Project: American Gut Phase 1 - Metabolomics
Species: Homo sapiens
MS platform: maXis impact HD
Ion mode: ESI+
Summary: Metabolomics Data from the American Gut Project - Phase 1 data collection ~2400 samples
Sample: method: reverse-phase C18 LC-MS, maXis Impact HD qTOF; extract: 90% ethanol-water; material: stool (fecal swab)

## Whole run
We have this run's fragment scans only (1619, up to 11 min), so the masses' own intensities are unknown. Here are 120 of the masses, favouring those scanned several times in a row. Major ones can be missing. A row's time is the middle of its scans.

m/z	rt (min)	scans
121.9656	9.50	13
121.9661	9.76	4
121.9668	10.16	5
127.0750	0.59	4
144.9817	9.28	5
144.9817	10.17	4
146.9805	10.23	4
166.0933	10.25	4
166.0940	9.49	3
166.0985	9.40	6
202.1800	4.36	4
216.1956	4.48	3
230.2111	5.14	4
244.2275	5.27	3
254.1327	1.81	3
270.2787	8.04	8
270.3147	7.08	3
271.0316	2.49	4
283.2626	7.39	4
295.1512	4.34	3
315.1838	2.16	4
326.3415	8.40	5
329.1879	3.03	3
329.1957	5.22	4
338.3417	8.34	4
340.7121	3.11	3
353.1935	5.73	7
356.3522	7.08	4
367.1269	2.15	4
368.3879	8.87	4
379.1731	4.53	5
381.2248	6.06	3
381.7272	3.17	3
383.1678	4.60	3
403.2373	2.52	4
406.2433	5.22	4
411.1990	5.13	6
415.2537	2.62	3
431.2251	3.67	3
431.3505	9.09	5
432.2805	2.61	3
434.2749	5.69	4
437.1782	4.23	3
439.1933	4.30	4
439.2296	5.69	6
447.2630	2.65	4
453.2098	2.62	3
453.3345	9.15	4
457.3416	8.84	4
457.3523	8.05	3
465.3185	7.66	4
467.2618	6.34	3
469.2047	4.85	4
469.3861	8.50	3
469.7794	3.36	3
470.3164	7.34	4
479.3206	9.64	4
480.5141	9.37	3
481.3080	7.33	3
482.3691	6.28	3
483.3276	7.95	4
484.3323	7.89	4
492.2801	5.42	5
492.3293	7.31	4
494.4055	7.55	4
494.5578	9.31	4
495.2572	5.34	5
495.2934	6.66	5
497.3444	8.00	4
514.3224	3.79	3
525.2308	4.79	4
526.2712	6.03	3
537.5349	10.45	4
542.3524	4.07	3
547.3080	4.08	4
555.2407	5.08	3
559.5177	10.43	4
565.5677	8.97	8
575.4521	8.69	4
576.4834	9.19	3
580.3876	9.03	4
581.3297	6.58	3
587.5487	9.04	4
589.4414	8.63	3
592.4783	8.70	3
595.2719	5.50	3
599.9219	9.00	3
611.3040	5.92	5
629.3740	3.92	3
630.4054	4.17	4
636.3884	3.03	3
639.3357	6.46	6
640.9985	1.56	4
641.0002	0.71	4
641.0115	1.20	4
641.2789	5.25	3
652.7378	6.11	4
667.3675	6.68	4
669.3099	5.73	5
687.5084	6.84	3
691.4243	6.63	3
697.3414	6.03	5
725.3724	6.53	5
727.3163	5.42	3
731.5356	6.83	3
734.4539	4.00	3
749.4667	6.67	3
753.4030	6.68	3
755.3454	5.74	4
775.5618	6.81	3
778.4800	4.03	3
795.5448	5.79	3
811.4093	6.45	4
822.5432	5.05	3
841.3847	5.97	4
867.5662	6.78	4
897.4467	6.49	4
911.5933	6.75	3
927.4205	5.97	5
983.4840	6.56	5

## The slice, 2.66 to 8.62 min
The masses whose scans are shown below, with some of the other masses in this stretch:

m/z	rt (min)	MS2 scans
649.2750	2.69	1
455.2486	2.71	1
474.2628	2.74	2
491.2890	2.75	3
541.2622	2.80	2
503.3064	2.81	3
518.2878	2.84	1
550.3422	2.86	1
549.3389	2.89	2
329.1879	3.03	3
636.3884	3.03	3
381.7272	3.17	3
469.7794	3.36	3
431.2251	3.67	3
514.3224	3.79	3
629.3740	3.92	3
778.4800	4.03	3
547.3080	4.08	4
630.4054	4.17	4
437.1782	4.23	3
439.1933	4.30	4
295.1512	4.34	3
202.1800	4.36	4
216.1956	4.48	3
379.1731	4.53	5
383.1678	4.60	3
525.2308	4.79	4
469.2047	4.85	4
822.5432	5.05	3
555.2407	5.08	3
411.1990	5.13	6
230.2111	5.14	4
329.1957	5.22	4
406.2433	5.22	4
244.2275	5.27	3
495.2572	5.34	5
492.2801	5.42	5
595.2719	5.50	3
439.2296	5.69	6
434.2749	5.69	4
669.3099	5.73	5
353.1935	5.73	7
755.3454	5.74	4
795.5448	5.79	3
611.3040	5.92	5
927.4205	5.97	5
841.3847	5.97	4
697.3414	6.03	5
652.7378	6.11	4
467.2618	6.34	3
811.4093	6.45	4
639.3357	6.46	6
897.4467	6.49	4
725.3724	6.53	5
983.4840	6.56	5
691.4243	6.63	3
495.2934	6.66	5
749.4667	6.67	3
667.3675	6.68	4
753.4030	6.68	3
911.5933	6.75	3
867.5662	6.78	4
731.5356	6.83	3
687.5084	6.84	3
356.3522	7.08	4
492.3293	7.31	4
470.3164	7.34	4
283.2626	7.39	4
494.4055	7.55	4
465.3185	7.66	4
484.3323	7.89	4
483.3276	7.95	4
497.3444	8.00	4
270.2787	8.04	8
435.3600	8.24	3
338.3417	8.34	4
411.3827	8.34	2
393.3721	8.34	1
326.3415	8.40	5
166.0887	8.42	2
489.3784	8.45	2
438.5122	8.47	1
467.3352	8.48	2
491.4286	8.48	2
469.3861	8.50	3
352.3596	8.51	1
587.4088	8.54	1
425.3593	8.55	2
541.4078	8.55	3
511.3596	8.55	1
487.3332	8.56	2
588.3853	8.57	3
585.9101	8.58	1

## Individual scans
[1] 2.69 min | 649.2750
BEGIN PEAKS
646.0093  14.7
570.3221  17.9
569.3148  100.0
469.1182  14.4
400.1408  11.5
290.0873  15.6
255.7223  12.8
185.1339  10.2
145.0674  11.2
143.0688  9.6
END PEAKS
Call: Precursor loses SO3 to 569.3148.

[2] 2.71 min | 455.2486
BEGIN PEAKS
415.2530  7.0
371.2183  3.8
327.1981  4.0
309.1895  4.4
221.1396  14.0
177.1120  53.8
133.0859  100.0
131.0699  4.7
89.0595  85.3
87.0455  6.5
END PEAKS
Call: Best ion formula, uncertain: C20H39O11+. A better scan would help confirm this.
Peak assignments:
89.0595: C4H9O2+
131.0699: C6H11O3+
177.1120: C8H17O4+
309.1895: C14H29O7+

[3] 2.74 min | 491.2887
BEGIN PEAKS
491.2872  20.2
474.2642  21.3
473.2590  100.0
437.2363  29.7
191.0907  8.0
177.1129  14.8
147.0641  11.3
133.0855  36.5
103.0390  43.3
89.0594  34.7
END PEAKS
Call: Best ion formula, uncertain: C28H44O5P+. This spectrum alone may not be enough to confirm it.

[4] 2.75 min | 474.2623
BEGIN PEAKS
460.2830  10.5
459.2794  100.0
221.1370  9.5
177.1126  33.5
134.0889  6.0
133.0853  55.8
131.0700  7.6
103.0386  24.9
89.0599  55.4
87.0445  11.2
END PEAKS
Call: By mass alone: 103.0386 C4H7O3+, 89.0599 C4H9O2+, 87.0445 C4H7O2+. Commonly read as 89.0599 (polyethylene glycol unit), though other structures fit.

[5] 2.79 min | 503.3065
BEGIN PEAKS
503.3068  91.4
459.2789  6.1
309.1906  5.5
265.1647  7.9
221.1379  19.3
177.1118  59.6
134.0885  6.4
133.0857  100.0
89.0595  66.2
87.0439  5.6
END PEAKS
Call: undecaethylene glycol, C22H46O12, [M+H]+, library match (level 2). SMILES OCCOCCOCCOCCOCCOCCOCCOCCOCCOCCOCCO.
Peak assignments:
87.0439: C4H7O2+
89.0595: C4H9O2+ (*CCOCCO)
177.1118: C8H17O4+ (*CCOCCOCCOCCO)
221.1379: C10H21O5+ (*CCOCCOCCOCCOCCO)
265.1647: C12H25O6+ (*CCOCCOCCOCCOCCOCCO)
503.3068: precursor

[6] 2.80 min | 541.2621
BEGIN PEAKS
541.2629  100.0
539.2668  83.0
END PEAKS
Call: Comes out with scan 5, and together they fit one molecule, C22H46O12, as [M+H]+ there and [M+K]+ here. So this ion is probably C22H46KO12+.

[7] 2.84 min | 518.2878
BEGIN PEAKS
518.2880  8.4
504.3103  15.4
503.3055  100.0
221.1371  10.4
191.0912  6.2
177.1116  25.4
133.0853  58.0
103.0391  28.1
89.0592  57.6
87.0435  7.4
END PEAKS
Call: By mass alone: 103.0391 C4H7O3+, 89.0592 C4H9O2+, 87.0435 C4H7O2+. Commonly read as 89.0592 (polyethylene glycol unit), though other structures fit.

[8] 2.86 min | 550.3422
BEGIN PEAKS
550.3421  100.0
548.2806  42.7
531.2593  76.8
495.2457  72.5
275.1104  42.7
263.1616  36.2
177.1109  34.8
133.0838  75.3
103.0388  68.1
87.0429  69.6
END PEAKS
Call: The ion is C23H52NO13+. A better scan would help confirm this.

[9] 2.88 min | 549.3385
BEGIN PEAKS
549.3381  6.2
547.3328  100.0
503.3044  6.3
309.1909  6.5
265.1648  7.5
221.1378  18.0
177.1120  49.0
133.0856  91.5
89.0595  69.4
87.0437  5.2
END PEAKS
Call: By mass alone: 89.0595 C4H9O2+, 87.0437 C4H7O2+. Commonly read as 89.0595 (polyethylene glycol unit), though other structures fit.

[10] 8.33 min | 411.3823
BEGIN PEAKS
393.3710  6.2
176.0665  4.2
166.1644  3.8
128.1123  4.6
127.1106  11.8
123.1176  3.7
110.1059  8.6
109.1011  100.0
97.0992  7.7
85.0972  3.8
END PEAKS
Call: C26H51O3+; most likely C26H50O3 as [M+H]+. No structure assigned. A better scan would help confirm this.
Peak assignments:
109.1011: C8H13+
127.1106: C8H15O+
393.3710: C26H49O2+ loss of H2O
Chance of each structure for C26H50O3 [M+H]+:
4-(oxolan-2-yl)butan-2-yl octadecanoate, CCCCCCCCCCCCCCCCCC(=O)OC(C)CCC1CCCO1: 0.13
octyl (Z,12R)-12-hydroxyoctadec-9-enoate, CCCCCCCCOC(=O)CCCCCCCC=CCC(O)CCCCCC: 0.03
something else: 0.84

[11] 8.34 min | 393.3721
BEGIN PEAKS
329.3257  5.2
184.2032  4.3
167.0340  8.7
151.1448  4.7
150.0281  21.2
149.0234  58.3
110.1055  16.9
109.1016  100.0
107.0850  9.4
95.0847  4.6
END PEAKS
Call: Elutes with scan 10, and together they fit one molecule, C26H50O3, as [M+H]+ there and [M+H-H2O]+ here. So this ion is probably C26H49O2+.
Peak assignments:
95.0847: C7H11+
107.0850: C8H11+
109.1016: C8H13+

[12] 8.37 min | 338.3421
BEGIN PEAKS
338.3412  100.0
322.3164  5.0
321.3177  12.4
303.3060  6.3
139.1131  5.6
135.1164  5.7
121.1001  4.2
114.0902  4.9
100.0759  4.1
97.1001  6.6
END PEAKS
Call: The ion is C22H44NO+. Class: Fatty Acyls.
Peak assignments:
97.1001: C7H13+
100.0759: C5H10NO+
114.0902: C6H12NO+
121.1001: C9H13+
135.1164: C10H15+
338.3412: precursor

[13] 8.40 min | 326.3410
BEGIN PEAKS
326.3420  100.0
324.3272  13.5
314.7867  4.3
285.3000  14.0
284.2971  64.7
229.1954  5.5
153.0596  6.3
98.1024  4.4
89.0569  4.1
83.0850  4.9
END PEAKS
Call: The ion is C21H44NO+. A better scan would help confirm this.

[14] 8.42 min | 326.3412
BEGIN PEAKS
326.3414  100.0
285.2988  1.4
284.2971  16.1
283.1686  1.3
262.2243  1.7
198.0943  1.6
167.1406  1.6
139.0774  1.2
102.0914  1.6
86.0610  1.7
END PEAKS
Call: The ion is C21H44NO+. A better scan would help confirm this.

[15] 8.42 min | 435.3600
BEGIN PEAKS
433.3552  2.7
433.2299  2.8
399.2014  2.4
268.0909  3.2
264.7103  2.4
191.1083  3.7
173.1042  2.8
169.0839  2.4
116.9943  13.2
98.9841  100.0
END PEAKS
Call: [M+H]+ of C24H51O4P; a weak lead is Tris(2-ethylhexyl)phosphate, CCCCC(CC)COP(=O)(OCC(CC)CCCC)OCC(CC)CCCC or something close to it. Class: Organic phosphoric acids and derivatives.
Peak assignments:
98.9841: H4O4P+
Chance of each structure for C24H51O4P [M+H]+:
Tris(2-ethylhexyl)phosphate, CCCCC(CC)COP(=O)(OCC(CC)CCCC)OCC(CC)CCCC: 0.44
didodecyl hydrogen phosphate, CCCCCCCCCCCCOP(=O)(O)OCCCCCCCCCCCC: 0.04
trioctyl phosphate, CCCCCCCCOP(=O)(OCCCCCCCC)OCCCCCCCC: 0.03
something else: 0.49

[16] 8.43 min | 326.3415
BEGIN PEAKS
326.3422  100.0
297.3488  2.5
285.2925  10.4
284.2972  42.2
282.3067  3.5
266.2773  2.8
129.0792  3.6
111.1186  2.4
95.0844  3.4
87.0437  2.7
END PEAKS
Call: The ion is C21H44NO+. A better scan would help confirm this.

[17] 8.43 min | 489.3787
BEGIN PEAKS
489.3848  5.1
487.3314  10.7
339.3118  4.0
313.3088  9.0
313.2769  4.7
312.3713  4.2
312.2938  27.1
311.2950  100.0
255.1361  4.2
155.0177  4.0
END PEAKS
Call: Best ion formula, uncertain: C27H53O7+. A better scan would help confirm this.
Peak assignments:
311.2950: C20H39O2+
313.3088: C20H41O2+

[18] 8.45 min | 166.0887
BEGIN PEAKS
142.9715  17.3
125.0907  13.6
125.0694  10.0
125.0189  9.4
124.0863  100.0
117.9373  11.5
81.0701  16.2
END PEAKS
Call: No annotation.

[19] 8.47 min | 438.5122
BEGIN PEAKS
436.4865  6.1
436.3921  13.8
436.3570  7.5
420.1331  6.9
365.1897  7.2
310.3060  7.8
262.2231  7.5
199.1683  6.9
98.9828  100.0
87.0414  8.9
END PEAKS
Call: Reads as inorganic or metal-containing ion. A better scan would help confirm this.

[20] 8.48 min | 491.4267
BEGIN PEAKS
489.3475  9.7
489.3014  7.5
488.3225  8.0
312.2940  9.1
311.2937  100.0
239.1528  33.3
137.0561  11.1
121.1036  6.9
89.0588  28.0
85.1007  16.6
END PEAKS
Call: By mass alone: 89.0588 C4H9O2+, 85.1007 C6H13+. Commonly read as 89.0588 (polyethylene glycol unit), though other structures fit.

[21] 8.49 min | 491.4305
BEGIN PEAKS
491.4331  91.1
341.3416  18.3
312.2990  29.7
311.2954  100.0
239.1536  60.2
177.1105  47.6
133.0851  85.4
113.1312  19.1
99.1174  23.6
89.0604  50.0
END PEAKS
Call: The ion is C28H59O6+. A better scan would help confirm this.

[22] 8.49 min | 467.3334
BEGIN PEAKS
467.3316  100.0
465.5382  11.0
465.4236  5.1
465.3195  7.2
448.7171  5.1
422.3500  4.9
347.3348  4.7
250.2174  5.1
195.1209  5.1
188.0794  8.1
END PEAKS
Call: Best ion formula, uncertain: C25H48NaO6+. Another ion of the same compound would help confirm this.

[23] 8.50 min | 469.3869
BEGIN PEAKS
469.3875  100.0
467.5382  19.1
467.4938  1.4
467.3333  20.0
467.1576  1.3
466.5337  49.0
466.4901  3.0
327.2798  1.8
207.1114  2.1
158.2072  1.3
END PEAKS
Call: Best ion formula, uncertain: C26H54NaO5+. Another ion of the same compound would help confirm this.

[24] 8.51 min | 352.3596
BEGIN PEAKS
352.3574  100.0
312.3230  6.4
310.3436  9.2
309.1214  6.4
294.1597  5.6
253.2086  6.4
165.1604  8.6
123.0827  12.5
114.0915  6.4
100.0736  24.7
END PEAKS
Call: Best ion formula, uncertain: C23H46NO+. A better scan would help confirm this.

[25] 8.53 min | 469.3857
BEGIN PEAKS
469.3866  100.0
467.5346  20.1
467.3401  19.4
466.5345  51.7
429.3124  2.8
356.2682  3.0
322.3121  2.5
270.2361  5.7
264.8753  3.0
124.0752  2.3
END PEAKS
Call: Best ion formula, uncertain: C26H54NaO5+. Another ion of the same compound would help confirm this.

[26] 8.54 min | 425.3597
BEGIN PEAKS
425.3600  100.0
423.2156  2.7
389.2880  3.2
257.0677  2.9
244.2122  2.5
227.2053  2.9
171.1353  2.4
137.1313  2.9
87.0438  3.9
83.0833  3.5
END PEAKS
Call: Best ion formula, uncertain: C26H49O4+. A better scan would help confirm this.

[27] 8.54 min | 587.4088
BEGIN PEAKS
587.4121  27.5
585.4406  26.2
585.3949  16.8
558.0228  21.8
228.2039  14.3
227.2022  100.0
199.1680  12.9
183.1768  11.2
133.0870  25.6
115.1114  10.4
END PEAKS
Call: Unknown.

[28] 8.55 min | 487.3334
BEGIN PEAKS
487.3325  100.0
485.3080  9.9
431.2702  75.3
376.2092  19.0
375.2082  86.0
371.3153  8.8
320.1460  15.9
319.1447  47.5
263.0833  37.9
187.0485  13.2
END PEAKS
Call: Best ion formula, uncertain: C30H48O3P+. A better scan would help confirm this.
Peak assignments:
263.0833: C14H16O3P+
319.1447: C18H24O3P+
375.2082: C22H32O3P+
431.2702: C26H40O3P+ loss of C4H8
487.3325: precursor

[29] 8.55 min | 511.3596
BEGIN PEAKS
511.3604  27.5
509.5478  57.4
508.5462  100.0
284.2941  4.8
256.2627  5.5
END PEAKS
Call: Best ion formula, uncertain: C27H52NaO7+. Another ion of the same compound would help confirm this. Some main peaks are unassigned, so the spectrum may be mixed.

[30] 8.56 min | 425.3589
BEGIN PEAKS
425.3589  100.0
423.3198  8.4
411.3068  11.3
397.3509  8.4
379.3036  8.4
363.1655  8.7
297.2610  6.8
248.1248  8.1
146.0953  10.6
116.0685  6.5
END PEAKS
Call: Best ion formula, uncertain: C24H50NaO4+. Another ion of the same compound would help confirm this.

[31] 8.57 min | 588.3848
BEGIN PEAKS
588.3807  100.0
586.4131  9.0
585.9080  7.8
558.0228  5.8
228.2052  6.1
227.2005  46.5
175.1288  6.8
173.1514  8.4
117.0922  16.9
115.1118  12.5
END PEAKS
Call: By mass alone: 115.1118 C7H15O+.

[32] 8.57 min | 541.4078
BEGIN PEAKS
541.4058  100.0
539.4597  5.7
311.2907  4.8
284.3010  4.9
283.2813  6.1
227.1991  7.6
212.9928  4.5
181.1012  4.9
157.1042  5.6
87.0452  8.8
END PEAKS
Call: Best ion formula, uncertain: C29H58NaO7+. Another ion of the same compound would help confirm this.

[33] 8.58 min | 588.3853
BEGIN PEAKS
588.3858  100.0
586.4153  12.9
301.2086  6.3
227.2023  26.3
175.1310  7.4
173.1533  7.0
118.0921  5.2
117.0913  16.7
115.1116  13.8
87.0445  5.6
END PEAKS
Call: Best ion formula, uncertain: C34H54NO7+. A better scan would help confirm this.

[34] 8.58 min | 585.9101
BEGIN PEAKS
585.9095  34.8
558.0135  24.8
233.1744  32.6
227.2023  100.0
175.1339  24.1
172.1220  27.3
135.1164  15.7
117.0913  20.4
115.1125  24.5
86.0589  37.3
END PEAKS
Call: By mass alone: 135.1164 C10H15+, 117.0913 C6H13O2+, 115.1125 C7H15O+, 86.0589 C4H8NO+.

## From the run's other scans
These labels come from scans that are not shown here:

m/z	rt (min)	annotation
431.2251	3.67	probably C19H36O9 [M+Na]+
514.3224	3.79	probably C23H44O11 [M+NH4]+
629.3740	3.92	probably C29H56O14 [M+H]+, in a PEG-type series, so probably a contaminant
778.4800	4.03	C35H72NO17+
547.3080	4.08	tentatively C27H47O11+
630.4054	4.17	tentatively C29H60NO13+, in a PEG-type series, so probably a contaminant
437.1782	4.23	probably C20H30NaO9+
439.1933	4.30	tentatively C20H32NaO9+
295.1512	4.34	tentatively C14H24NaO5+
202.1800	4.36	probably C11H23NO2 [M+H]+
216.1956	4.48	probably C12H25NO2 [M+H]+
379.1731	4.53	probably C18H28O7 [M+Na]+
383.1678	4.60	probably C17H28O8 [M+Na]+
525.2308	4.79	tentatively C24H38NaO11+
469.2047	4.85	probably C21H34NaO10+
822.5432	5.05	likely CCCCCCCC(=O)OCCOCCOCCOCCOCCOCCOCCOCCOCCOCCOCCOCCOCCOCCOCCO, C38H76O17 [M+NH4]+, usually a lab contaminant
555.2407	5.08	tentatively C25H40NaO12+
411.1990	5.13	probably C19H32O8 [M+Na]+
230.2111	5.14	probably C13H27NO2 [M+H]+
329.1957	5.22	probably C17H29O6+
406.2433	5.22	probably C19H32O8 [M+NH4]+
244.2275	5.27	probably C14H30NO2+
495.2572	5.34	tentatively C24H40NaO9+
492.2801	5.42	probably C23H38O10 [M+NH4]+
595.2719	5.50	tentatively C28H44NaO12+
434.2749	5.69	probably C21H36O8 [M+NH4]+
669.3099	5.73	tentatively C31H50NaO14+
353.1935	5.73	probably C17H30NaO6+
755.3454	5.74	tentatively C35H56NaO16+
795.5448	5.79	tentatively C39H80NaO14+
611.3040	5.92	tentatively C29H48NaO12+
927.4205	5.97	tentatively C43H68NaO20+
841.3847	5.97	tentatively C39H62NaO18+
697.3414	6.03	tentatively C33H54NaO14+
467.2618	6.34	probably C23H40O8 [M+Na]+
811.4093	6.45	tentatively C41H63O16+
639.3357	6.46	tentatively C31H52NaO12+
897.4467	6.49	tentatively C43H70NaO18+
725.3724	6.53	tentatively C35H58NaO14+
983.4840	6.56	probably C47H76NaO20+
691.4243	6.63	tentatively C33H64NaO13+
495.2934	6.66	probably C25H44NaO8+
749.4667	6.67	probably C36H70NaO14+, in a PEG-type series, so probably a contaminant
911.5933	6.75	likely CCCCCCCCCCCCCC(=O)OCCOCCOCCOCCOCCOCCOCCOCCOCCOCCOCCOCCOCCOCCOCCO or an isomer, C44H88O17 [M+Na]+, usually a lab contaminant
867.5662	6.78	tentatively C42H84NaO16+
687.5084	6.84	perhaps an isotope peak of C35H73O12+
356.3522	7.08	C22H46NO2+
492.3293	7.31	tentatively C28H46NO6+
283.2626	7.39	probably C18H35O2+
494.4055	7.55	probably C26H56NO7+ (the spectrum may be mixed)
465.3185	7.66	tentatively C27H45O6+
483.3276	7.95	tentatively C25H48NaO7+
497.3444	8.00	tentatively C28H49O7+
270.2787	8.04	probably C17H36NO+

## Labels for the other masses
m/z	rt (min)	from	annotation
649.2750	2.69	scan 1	no label
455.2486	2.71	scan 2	tentatively C20H39O11+
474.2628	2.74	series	probably an ethoxylated polymer, in a series 44.026 Da apart in neutral mass
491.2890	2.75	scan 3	tentatively C28H44O5P+, in a PEG-type series, so probably a contaminant
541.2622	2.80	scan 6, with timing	probably [M+K]+ of the molecule that gives 503.3064 (putatively undecaethylene glycol), usually a lab contaminant
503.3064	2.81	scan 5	putatively undecaethylene glycol, C22H46O12 [M+H]+, usually a lab contaminant
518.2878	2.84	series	probably an ethoxylated polymer, in a series 44.026 Da apart in neutral mass
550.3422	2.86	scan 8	probably C23H52NO13+
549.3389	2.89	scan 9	no label
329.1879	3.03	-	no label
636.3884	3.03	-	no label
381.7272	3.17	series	probably an ethoxylated polymer, in a series 44.026 Da apart in neutral mass
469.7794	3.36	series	probably an ethoxylated polymer, in a series 44.026 Da apart in neutral mass
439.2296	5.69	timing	probably [M+Na]+ of the molecule that gives 434.2749 (C21H36O8)
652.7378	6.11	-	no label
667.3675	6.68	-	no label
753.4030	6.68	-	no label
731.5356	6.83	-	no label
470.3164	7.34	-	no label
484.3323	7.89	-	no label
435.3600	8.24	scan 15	tentatively Tris(2-ethylhexyl)phosphate or an isomer, C24H51O4P [M+H]+, usually a lab contaminant
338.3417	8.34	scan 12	C22H44NO+
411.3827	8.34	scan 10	probably C26H50O3 [M+H]+
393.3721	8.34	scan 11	tentatively C26H49O2+
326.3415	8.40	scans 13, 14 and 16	probably C21H44NO+
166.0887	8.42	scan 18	no label
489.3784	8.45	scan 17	tentatively C27H53O7+
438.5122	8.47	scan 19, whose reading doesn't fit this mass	no label
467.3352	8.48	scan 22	tentatively C25H48NaO6+
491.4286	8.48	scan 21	probably C28H59O6+
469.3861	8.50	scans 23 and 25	tentatively C26H54NaO5+
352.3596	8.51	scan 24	tentatively C23H46NO+
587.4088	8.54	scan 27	no label
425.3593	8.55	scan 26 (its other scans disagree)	tentatively C26H49O4+
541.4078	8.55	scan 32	tentatively C29H58NaO7+
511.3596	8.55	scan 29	tentatively C27H52NaO7+ (the spectrum may be mixed)
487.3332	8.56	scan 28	tentatively C30H48O3P+
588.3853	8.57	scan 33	tentatively C34H54NO7+
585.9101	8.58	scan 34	no label

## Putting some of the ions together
- At 2.81 min, 2 masses probably come from one molecule, putatively undecaethylene glycol (C22H46O12), usually a lab contaminant: 503.3064 [M+H]+ and 541.2622 [M+K]+.
- At 5.69 min, 2 masses probably come from one molecule, C21H36O8: 434.2749 [M+NH4]+ and 439.2296 [M+Na]+.